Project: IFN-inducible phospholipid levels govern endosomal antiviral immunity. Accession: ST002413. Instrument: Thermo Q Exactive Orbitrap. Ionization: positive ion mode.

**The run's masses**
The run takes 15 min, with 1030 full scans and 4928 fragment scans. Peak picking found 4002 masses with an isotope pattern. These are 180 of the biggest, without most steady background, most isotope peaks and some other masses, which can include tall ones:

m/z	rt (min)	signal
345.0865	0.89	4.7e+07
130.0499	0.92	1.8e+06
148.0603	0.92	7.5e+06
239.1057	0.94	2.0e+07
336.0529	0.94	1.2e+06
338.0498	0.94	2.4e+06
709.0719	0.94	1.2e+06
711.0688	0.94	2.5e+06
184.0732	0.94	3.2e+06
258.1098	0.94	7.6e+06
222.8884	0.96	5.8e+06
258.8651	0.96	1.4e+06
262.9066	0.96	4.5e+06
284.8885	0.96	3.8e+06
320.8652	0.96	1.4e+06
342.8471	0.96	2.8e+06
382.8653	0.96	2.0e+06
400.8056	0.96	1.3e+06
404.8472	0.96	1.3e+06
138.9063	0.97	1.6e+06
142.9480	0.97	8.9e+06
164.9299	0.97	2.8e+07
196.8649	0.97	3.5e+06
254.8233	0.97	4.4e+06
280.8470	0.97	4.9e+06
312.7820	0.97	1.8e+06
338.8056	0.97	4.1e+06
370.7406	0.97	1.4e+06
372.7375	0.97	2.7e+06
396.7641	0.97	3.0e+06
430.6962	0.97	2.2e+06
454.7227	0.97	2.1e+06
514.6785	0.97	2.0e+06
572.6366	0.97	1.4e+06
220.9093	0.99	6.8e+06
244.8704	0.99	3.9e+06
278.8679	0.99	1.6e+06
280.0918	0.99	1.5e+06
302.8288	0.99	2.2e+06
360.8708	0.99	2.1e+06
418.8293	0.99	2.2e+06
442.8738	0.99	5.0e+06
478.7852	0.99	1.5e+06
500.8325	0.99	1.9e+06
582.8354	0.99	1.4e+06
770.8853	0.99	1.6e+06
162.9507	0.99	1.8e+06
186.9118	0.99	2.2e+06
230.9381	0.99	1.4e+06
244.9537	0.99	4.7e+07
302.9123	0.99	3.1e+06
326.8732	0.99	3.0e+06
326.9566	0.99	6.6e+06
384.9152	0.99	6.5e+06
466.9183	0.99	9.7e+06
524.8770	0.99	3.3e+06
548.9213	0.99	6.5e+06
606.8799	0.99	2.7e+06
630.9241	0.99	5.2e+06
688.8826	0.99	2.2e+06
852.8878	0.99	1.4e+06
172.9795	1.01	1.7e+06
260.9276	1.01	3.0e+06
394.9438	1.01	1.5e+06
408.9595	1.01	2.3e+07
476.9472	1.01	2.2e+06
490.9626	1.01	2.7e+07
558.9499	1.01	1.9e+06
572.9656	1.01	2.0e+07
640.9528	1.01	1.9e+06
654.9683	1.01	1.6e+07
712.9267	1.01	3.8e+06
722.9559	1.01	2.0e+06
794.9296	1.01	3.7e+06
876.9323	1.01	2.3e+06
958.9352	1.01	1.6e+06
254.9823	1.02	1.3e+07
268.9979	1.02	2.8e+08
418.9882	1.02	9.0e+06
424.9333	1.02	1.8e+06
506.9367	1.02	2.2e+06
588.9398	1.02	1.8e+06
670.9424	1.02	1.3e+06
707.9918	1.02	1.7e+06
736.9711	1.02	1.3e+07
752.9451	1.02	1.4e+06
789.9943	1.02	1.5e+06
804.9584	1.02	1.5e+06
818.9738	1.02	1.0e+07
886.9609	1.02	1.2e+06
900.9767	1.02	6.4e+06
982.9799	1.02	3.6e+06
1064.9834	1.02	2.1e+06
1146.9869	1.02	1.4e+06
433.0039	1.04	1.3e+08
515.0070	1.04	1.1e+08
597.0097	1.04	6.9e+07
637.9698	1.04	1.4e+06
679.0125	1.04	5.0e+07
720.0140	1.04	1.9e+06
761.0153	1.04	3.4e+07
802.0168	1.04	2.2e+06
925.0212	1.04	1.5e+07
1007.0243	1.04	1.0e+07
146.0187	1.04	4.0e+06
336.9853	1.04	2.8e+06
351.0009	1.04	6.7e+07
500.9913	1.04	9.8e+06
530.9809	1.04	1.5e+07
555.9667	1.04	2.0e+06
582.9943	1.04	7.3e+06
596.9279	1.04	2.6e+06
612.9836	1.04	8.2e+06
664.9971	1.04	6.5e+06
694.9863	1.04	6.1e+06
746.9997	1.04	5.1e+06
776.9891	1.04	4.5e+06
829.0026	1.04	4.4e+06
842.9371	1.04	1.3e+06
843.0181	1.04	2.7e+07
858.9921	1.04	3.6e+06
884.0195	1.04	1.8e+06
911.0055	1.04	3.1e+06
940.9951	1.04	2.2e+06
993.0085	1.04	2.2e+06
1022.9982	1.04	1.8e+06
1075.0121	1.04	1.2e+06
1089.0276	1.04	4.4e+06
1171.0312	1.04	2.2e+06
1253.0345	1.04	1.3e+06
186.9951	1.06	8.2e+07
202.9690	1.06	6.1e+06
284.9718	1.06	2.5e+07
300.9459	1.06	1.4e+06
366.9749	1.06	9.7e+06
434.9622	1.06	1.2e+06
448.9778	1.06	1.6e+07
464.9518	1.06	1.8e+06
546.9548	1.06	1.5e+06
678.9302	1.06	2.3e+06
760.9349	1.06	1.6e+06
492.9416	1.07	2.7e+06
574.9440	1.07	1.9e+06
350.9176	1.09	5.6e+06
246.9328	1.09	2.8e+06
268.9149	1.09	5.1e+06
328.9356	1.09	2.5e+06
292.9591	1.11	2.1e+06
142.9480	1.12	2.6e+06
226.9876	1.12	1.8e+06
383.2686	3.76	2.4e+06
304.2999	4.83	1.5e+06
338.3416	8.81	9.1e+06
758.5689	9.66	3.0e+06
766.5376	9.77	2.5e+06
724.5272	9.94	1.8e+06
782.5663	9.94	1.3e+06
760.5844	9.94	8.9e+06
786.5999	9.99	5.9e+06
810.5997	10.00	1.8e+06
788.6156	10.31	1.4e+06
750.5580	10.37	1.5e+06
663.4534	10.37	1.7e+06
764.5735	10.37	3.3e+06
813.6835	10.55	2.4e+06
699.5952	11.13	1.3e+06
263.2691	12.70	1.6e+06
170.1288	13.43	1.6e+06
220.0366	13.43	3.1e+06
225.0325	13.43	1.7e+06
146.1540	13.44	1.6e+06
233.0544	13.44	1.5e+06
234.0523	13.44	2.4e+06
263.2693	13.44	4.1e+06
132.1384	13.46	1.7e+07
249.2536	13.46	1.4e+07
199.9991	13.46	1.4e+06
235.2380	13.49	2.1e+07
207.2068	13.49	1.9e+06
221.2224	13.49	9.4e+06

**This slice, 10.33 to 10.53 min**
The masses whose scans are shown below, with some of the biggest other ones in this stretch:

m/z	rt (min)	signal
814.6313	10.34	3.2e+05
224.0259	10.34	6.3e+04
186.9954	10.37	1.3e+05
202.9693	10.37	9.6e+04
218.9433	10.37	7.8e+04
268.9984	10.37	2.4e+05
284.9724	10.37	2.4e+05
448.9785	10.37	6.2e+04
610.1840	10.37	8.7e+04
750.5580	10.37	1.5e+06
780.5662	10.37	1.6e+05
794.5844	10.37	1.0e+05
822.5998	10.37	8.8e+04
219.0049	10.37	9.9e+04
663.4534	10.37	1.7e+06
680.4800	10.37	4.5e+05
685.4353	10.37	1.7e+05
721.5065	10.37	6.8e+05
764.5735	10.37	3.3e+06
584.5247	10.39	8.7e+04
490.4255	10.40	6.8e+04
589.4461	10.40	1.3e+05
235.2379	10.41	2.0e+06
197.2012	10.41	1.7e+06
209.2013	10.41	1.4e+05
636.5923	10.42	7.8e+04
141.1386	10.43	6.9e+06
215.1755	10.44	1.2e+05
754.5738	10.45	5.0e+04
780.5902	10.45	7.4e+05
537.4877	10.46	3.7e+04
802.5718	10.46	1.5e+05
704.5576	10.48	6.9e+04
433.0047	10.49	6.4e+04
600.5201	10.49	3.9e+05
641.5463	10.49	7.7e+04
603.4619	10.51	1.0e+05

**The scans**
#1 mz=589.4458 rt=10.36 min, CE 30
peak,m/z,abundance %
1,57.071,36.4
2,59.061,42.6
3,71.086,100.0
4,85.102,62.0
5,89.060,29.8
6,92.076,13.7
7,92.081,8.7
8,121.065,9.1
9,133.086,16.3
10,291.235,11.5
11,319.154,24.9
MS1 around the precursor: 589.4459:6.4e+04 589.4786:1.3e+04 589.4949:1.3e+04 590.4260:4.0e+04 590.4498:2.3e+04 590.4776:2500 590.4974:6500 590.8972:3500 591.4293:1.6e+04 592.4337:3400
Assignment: C36H61O6+; most likely C36H60O6 as [M+H]+. No structure assigned. Likely class: Benzene and substituted derivatives.
Assigned peaks:
m/z 121.065 C8H9O+
m/z 85.102 C6H13+
m/z 71.086 C5H11+
m/z 57.071 C4H9+
Structure candidates for C36H60O6 [M+H]+, most likely first:
tris(7-methyloctyl) benzene-1,2,4-tricarboxylate, CC(C)CCCCCCOC(=O)c1ccc(C(=O)OCCCCCCC(C)C)c(C(=O)OCCCCCCC(C)C)c1: 0.18
trinonyl benzene-1,2,4-tricarboxylate, CCCCCCCCCOC(=O)c1ccc(C(=O)OCCCCCCCCC)c(C(=O)OCCCCCCCCC)c1: 0.06
none of these: 0.76

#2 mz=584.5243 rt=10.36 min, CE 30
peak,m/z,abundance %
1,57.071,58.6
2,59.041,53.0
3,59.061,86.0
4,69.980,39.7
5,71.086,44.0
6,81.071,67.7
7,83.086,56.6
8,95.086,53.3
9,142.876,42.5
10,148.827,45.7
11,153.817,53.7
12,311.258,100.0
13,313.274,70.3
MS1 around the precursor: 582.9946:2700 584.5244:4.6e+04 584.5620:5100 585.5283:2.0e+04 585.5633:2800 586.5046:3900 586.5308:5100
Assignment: Tentative composition C35H70NO5+.

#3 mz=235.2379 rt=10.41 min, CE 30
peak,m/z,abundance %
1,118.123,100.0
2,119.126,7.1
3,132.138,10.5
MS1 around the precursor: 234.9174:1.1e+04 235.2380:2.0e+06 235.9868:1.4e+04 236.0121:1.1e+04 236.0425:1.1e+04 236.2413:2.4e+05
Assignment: Tentative composition C12H31N2O2+. This spectrum alone may not be enough to confirm it.
Assigned peaks:
m/z 132.138 C7H18NO+
m/z 118.123 C6H16NO+

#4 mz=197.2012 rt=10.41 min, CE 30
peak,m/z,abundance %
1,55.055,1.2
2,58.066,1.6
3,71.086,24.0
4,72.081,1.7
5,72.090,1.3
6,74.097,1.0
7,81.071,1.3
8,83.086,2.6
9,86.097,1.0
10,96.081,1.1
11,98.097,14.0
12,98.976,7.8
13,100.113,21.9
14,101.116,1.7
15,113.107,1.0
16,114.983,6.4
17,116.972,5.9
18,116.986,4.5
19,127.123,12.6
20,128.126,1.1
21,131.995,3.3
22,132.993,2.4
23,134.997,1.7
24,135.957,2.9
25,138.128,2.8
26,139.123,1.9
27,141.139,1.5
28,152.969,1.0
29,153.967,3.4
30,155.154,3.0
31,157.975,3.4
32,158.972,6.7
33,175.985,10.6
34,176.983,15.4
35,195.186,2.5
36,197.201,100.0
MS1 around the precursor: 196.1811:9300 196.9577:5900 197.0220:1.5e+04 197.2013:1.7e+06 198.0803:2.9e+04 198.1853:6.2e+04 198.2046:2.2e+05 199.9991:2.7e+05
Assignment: Tentative composition C12H25N2+. This spectrum alone may not be enough to confirm it.
Assigned peaks:
m/z 197.201 precursor
m/z 155.154 C9H19N2+ (C3H6 lost)
m/z 141.139 C8H17N2+ (C4H8 lost)
m/z 139.123 C8H15N2+ (C4H10 lost)
m/z 138.128 C9H16N+ (C3H9N lost)
m/z 127.123 C7H15N2+ (C5H10 lost)
m/z 113.107 C6H13N2+ (C6H12 lost)
m/z 100.113 C6H14N+ (C6H11N lost)
m/z 98.097 C6H12N+ (C6H13N lost)
m/z 96.081 C6H10N+
m/z 86.097 C5H12N+
m/z 83.086 C6H11+
m/z 81.071 C6H9+
m/z 74.097 C4H12N+
m/z 72.081 C4H10N+
m/z 71.086 C5H11+
m/z 58.066 C3H8N+
m/z 55.055 C4H7+

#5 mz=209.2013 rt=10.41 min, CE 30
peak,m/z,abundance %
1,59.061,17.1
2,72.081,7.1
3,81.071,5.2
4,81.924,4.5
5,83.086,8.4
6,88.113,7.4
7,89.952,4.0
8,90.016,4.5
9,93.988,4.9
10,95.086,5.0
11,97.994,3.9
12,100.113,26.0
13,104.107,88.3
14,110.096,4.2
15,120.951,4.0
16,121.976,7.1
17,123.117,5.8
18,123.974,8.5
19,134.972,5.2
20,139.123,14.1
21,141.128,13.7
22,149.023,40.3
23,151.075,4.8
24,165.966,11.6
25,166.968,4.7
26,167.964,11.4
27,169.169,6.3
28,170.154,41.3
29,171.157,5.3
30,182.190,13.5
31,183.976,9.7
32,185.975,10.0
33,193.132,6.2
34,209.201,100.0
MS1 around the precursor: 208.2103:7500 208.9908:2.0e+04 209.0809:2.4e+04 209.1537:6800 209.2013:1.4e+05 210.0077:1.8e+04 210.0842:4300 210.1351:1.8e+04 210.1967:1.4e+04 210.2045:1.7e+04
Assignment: Tentative composition C13H25N2+. This spectrum alone may not be enough to confirm it. Much of the strong signal is not assigned to this ion.

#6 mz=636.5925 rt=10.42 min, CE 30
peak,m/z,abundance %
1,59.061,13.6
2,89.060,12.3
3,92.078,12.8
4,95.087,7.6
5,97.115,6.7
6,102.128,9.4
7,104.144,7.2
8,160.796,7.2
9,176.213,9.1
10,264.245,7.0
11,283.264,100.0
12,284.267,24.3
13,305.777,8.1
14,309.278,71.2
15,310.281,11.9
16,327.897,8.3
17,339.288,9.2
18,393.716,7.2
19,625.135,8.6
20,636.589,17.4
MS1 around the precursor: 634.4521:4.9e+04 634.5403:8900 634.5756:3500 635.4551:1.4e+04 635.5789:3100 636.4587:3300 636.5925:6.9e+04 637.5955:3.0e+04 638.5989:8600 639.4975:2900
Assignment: Tentative composition C40H78NO4+. This scan alone may not settle the call.

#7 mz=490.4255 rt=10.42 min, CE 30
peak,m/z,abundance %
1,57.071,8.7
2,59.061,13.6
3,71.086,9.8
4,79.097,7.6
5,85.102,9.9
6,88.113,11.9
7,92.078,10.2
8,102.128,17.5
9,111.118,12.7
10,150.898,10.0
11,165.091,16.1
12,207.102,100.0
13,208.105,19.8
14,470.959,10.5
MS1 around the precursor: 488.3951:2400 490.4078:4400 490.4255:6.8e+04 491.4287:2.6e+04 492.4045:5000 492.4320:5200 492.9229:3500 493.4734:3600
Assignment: Tentatively alpha-TOCHOPHERYL ACETATE, CC(=O)Oc1c(C)c(C)c2c(c1C)CCC(C)(CCCC(C)CCCC(C)CCCC(C)C)O2 or a related isomer (C31H52O3, [M+NH4]+). Likely class: Prenol lipids. This scan alone may not settle the call.
Assigned peaks:
m/z 207.102 C12H15O3+
m/z 165.091 C10H13O2+
m/z 111.118 C8H15+
m/z 85.102 C6H13+
m/z 71.086 C5H11+
m/z 57.071 C4H9+
Structure candidates for C31H52O3 [M+NH4]+, most likely first:
alpha-TOCHOPHERYL ACETATE, CC(=O)Oc1c(C)c(C)c2c(c1C)CCC(C)(CCCC(C)CCCC(C)CCCC(C)C)O2: 0.35
CC(=O)Oc1c(C)c(C)c2c(c1C)CCC(C)(CCCCC(C)CCCC(C)CCC(C)C)O2: 0.05
none of these: 0.60

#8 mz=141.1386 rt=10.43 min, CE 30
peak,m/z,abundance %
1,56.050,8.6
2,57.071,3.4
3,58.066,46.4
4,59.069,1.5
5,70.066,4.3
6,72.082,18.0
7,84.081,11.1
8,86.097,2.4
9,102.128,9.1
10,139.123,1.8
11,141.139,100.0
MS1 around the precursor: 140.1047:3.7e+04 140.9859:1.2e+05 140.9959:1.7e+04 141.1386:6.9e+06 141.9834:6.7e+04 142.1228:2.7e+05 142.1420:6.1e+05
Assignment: C8H17N2+; most likely C8H16N2 as [M+H]+. No structure assigned.
Assigned peaks:
m/z 141.139 precursor
m/z 102.128 C6H16N+ (C2HN lost)
m/z 86.097 C5H12N+ (C3H5N lost)
m/z 84.081 C5H10N+ (C3H7N lost)
m/z 72.082 C4H10N+ (C4H7N lost)
m/z 70.066 C4H8N+ (C4H9N lost)
m/z 58.066 C3H8N+ (C5H9N lost)
m/z 57.071 C4H9+ (C4H8N2 lost)
m/z 56.050 C3H6N+ (C5H11N lost)

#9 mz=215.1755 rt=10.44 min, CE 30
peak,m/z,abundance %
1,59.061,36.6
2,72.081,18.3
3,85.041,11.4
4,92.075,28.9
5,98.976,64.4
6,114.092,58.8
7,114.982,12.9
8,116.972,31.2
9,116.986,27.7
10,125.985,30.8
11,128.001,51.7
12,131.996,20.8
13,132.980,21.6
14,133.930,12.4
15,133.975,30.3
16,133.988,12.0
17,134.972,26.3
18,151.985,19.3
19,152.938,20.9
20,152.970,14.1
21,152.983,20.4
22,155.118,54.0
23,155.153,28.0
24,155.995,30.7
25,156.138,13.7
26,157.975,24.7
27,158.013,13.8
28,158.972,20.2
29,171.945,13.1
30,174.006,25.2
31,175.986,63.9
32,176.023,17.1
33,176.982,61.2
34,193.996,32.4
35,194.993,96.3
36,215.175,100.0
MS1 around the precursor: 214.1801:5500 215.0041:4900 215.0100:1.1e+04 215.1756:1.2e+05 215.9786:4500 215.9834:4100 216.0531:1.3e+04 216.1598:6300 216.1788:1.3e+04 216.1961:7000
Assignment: Tentative composition C11H23N2O2+. This spectrum alone may not be enough to confirm it. Much of the strong signal is not assigned to this ion.

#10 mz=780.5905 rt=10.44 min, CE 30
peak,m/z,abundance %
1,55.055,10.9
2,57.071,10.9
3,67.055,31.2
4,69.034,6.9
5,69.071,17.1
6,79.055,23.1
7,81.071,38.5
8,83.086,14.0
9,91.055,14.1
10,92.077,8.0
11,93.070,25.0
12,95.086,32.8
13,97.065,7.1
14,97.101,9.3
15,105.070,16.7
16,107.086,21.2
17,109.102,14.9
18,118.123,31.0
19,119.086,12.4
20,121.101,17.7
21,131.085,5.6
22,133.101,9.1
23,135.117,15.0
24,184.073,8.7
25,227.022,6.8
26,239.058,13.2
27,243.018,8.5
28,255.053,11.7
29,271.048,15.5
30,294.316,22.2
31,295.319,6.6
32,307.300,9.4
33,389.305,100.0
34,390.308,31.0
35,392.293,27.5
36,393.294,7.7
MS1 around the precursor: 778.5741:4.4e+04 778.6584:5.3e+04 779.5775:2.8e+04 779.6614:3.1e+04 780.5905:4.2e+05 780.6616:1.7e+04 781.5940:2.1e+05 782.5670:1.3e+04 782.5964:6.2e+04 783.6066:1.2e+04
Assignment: Composition C45H83NO7P+; not identified further. Likely class: Glycerophospholipids.
Assigned peaks:
m/z 392.293 C20H43NO4P+
m/z 307.300 C21H39O+
m/z 239.058 C14H9NO3+•
m/z 184.073 C5H15NO4P+
m/z 135.117 C10H15+
m/z 133.101 C10H13+
m/z 131.085 C10H11+
m/z 121.101 C9H13+
m/z 119.086 C9H11+
m/z 118.123 C6H16NO+
m/z 109.102 C8H13+
m/z 107.086 C8H11+
m/z 105.070 C8H9+
m/z 97.101 C7H13+
m/z 97.065 C6H9O+
m/z 95.086 C7H11+
m/z 93.070 C7H9+
m/z 91.055 C7H7+
m/z 83.086 C6H11+
m/z 81.071 C6H9+
m/z 79.055 C6H7+
m/z 69.071 C5H9+
m/z 69.034 C4H5O+
m/z 67.055 C5H7+
m/z 57.071 C4H9+
m/z 55.055 C4H7+

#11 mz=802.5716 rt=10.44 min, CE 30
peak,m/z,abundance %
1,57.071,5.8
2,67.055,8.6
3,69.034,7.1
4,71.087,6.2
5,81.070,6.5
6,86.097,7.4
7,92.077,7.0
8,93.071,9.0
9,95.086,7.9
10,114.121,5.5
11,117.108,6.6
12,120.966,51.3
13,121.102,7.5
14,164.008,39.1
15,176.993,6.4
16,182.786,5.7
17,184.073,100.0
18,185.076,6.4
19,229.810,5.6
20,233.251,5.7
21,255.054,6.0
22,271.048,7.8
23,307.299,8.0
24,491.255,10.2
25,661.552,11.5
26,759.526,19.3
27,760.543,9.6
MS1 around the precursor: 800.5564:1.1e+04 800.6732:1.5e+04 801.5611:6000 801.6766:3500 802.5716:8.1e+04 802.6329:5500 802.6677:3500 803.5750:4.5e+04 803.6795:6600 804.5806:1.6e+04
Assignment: Tentative composition C45H82NNaO7P+. Likely class: Glycerophospholipids.
Assigned peaks:
m/z 491.255 C25H41NaO6P+
m/z 307.299 C19H40NaO+
m/z 176.993 C3H7NaO5P+
m/z 164.008 C2H8NNaO4P+
m/z 121.102 C9H13+
m/z 95.086 C7H11+
m/z 93.071 C7H9+
m/z 86.097 C5H12N+
m/z 81.070 C6H9+
m/z 71.087 C5H11+
m/z 69.034 C4H5O+
m/z 67.055 C5H7+
m/z 57.071 C4H9+

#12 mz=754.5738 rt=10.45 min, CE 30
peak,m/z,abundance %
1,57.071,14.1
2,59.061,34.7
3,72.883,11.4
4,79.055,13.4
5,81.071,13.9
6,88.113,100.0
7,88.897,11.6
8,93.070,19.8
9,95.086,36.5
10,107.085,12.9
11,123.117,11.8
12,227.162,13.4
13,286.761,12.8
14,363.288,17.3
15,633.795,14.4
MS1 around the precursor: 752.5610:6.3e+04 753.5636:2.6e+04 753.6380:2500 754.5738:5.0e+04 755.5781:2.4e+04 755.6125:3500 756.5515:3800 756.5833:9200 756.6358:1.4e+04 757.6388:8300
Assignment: Tentative composition C43H81NO7P+. Likely class: Glycerophospholipids.
Assigned peaks:
m/z 123.117 C9H15+
m/z 107.085 C8H11+
m/z 95.086 C7H11+
m/z 93.070 C7H9+
m/z 88.113 C5H14N+
m/z 81.071 C6H9+
m/z 79.055 C6H7+
m/z 57.071 C4H9+

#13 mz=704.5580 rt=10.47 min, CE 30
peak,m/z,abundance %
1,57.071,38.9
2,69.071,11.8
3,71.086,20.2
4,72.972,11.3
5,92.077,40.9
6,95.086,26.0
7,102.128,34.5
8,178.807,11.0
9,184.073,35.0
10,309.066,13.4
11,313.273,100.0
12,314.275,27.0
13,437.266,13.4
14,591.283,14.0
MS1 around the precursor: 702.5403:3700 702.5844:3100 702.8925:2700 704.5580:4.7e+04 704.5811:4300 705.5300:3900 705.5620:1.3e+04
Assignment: Tentative composition C39H79NO7P+.

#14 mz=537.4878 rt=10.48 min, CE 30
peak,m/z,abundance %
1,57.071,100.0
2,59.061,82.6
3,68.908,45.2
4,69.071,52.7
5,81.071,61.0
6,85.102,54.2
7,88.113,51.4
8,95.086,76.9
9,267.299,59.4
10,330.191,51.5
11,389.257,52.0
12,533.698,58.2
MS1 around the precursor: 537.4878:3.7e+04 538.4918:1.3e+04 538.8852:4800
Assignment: Tentative composition C34H65O4+. Much of the strong signal is not assigned to this ion.

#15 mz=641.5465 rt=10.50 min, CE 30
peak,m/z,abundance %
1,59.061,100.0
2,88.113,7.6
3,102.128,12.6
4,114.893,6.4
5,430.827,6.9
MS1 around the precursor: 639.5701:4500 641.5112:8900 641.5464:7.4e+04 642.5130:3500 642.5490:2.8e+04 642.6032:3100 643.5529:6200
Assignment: Tentative composition C37H73N2O6+. This ion alone may not settle the call.
Assigned peaks:
m/z 102.128 C6H16N+
m/z 88.113 C5H14N+
m/z 59.061 C2H7N2+

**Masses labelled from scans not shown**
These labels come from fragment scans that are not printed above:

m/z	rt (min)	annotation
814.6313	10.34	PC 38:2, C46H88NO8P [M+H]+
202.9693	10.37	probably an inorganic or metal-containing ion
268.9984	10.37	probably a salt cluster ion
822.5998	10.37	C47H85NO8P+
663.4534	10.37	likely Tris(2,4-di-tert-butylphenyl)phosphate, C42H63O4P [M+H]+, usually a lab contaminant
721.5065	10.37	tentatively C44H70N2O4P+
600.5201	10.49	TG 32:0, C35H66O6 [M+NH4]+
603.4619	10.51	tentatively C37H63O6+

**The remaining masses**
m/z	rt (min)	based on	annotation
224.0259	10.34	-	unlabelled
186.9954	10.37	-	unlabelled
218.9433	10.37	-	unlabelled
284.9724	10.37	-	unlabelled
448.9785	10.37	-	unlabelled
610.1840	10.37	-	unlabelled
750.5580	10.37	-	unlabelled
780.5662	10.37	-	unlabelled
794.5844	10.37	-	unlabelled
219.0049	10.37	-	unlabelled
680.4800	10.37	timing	probably [M+NH4]+ of the molecule that gives 663.4534 (likely Tris(2,4-di-tert-butylphenyl)phosphate), usually a lab contaminant
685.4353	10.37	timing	probably [M+Na]+ of the molecule that gives 663.4534 (likely Tris(2,4-di-tert-butylphenyl)phosphate), usually a lab contaminant
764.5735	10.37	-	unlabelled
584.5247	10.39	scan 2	tentatively C35H70NO5+
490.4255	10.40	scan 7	tentatively alpha-TOCHOPHERYL ACETATE or an isomer, C31H52O3 [M+NH4]+
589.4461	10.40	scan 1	probably C36H60O6 [M+H]+
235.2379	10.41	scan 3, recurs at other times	tentatively C12H31N2O2+ (perhaps background, or a peak's tail)
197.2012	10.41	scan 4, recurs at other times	tentatively C12H25N2+ (perhaps background, or a peak's tail)
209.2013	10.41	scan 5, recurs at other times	tentatively C13H25N2+ (the spectrum may be mixed) (perhaps background, or a peak's tail)
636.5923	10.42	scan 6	tentatively C40H78NO4+
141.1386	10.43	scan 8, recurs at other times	probably C8H16N2 [M+H]+ (perhaps background, or a peak's tail)
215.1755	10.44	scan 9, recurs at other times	tentatively C11H23N2O2+ (the spectrum may be mixed) (perhaps background, or a peak's tail)
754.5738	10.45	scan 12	tentatively C43H81NO7P+
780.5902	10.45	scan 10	C45H83NO7P+
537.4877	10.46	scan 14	tentatively C34H65O4+ (the spectrum may be mixed)
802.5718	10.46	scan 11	tentatively C45H82NNaO7P+
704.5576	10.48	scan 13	tentatively C39H79NO7P+
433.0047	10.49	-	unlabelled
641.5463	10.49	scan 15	tentatively C37H73N2O6+

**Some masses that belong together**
- At 10.37 min, 3 masses probably come from one molecule, likely Tris(2,4-di-tert-butylphenyl)phosphate (C42H63O4P), usually a lab contaminant: 663.4534 [M+H]+, 685.4353 [M+Na]+ and 680.4800 [M+NH4]+.